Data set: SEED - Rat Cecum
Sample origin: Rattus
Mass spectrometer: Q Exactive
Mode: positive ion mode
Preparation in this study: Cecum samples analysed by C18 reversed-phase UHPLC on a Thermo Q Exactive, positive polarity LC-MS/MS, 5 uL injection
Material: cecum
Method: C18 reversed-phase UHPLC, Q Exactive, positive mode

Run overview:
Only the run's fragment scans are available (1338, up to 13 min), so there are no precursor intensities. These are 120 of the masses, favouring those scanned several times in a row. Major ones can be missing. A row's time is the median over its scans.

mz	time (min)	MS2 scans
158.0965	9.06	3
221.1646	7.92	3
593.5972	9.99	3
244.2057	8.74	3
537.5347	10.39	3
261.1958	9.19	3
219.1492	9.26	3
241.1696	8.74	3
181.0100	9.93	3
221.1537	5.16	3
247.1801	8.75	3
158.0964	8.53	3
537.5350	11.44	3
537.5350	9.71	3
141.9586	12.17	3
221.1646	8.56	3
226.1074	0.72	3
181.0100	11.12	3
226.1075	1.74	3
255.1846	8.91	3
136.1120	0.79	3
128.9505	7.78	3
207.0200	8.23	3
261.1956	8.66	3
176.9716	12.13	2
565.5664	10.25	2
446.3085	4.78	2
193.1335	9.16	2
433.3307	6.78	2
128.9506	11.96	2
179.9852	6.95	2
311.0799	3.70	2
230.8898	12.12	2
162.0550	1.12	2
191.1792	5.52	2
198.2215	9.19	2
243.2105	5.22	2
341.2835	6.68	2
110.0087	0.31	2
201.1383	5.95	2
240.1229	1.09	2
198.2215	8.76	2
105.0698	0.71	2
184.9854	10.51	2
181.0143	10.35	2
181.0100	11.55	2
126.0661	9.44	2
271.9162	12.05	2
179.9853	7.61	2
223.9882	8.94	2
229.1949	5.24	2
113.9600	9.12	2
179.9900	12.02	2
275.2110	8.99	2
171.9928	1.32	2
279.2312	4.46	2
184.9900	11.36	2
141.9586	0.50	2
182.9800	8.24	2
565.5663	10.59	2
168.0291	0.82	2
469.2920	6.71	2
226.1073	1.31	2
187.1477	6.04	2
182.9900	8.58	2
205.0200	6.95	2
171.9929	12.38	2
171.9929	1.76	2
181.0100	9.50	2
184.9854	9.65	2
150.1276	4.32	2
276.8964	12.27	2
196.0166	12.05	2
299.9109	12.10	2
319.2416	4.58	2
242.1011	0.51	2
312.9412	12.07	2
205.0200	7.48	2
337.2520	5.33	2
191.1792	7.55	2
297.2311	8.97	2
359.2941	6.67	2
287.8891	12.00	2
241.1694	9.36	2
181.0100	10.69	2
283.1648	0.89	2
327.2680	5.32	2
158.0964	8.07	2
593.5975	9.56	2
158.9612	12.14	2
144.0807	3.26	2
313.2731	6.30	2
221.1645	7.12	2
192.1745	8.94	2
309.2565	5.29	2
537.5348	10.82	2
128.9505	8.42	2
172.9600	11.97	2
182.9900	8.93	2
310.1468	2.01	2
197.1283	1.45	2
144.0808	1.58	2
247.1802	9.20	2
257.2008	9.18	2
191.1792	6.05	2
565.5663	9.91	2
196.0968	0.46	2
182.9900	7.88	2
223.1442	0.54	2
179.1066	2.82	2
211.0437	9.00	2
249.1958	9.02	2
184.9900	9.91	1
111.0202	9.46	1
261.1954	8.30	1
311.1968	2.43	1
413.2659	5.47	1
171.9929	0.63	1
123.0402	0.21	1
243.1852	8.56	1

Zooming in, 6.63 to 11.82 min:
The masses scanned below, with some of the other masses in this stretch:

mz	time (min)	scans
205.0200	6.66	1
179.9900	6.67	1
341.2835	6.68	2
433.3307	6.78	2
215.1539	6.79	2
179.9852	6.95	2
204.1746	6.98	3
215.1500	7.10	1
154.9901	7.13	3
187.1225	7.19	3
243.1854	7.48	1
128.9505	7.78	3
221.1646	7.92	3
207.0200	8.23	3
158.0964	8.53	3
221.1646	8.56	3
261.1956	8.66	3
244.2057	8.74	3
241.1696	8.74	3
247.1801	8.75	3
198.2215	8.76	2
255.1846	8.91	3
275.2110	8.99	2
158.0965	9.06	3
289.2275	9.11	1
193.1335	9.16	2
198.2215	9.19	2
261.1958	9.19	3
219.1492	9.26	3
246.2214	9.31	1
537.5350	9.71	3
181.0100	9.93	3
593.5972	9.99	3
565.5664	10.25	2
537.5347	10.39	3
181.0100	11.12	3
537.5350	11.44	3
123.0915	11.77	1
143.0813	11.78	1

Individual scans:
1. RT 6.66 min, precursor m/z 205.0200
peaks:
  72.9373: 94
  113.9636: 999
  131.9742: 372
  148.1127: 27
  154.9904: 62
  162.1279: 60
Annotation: Reads as inorganic or metal-containing ion.

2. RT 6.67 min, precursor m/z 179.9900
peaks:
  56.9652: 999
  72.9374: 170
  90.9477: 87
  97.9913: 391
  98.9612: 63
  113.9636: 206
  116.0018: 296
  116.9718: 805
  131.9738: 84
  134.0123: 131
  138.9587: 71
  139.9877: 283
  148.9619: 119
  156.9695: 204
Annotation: Reads as inorganic or metal-containing ion.

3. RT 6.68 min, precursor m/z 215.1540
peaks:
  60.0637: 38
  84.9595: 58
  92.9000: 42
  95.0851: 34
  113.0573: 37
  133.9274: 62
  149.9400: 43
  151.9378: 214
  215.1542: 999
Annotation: Reads as inorganic or metal-containing ion. A better scan would help confirm this.

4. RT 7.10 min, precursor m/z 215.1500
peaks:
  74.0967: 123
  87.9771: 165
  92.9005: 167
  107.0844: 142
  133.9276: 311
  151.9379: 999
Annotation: Reads as inorganic or metal-containing ion.

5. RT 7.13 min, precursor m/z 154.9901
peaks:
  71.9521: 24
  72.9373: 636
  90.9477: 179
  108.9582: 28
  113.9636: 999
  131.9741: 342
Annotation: Reads as inorganic or metal-containing ion.

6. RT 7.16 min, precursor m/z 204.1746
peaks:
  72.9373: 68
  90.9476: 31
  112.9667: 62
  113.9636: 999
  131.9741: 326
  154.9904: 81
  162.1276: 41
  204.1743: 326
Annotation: Ion formula probably C14H22N+. This ion alone may not settle the call. Some main peaks are unassigned, so the spectrum may be mixed.

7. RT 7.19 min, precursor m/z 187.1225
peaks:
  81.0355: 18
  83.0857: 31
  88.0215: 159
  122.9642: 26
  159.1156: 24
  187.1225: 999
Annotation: Ion formula probably C12H15N2+. A better scan would help confirm this.

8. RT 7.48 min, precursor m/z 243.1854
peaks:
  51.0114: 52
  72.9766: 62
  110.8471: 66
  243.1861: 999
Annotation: Ion formula probably C16H23N2+. This ion alone may not settle the call.

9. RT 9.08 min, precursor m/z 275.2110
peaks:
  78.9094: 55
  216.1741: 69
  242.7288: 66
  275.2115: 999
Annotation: Composition C17H27N2O+; not identified further. A better scan would help confirm this.

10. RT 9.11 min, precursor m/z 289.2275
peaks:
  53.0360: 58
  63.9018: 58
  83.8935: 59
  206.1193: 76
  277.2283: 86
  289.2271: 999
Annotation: Ion formula probably C18H29N2O+.

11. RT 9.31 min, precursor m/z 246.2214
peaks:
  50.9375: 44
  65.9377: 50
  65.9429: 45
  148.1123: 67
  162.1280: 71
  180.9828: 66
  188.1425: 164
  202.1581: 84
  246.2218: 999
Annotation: Composition C17H28N+; not identified further.
Peak assignments:
  148.1123 = C10H14N+
  162.1280 = C11H16N+
  188.1425 = C13H18N+
  202.1581 = C14H20N+
  246.2218 = C17H28N+ precursor
Ranked candidates for C17H27N [M+H]+:
  4-(3-methylbut-3-en-2-yl)-N,N-dipropylaniline, C=C(C)C(C)c1ccc(N(CCC)CCC)cc1 0.09
  1-ethyl-2,2,3,3,4,4-hexamethylquinoline, CCN1c2ccccc2C(C)(C)C(C)(C)C1(C)C 0.04
  4-heptan-4-yl-N-methyl-N-prop-1-en-2-ylaniline, C=C(C)N(C)c1ccc(C(CCC)CCC)cc1 0.03
  none of these 0.84

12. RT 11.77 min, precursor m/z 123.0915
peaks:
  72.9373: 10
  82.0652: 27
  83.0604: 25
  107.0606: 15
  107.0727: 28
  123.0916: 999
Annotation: Composition C7H11N2+; not identified further.
Peak assignments:
  82.0652 = C5H8N+
  83.0604 = C4H7N2+
  107.0606 = C6H7N2+
  107.0727 = C7H9N+•
  123.0916 = C7H11N2+ precursor

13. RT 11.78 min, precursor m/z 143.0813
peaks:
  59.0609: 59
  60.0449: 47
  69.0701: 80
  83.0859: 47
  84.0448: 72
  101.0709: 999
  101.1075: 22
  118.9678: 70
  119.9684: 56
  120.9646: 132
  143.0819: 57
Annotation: C6H11N2O2+; most likely C6H10N2O2 as [M+H]+. No structure assigned.
Peak assignments:
  59.0609 = C2H7N2+
  60.0449 = C2H6NO+
  69.0701 = C5H9+
  84.0448 = C4H6NO+
  101.0709 = C4H9N2O+
  143.0819 = C6H11N2O2+ precursor
Ranked candidates for C6H10N2O2 [M+H]+:
  N-[(Z)-2-acetamidoethenyl]acetamide, CC(=O)NC=CNC(C)=O 0.22
  CC(=O)N=C(C)NC(C)=O (in silico) 0.09
  none of these 0.69

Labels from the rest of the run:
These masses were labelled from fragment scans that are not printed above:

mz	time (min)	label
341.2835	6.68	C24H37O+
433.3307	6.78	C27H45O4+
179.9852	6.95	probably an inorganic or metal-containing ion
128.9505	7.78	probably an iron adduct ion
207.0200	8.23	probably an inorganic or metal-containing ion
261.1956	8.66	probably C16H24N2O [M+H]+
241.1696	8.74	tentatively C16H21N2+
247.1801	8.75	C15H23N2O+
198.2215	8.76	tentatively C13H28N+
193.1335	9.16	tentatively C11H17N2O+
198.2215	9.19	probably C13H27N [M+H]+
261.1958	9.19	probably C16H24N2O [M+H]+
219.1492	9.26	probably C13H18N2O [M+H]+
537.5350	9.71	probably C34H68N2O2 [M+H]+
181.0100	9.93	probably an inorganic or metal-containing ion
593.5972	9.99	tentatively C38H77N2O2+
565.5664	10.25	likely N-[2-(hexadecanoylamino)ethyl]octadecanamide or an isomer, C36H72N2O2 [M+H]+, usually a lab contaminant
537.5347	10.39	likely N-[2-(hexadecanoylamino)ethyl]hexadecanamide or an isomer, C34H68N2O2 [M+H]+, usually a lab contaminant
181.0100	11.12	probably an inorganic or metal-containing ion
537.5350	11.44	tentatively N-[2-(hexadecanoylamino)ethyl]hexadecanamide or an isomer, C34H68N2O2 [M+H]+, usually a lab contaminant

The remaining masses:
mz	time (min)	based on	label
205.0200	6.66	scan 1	probably an inorganic or metal-containing ion
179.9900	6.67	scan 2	probably an inorganic or metal-containing ion
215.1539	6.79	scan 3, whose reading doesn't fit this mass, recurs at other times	unknown (perhaps background, or a peak's tail)
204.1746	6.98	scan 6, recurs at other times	tentatively C14H22N+ (the spectrum may be mixed) (perhaps background, or a peak's tail)
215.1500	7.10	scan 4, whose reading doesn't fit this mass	unknown
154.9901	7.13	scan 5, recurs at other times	probably an inorganic or metal-containing ion (perhaps background, or a peak's tail)
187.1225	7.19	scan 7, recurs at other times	tentatively C12H15N2+ (perhaps background, or a peak's tail)
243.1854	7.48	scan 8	tentatively C16H23N2+
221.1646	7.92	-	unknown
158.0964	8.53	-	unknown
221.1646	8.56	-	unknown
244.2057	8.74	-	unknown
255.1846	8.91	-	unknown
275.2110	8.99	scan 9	probably C17H27N2O+
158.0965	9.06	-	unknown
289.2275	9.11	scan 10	tentatively C18H29N2O+
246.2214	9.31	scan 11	C17H28N+
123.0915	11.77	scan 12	C7H11N2+
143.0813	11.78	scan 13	probably C6H10N2O2 [M+H]+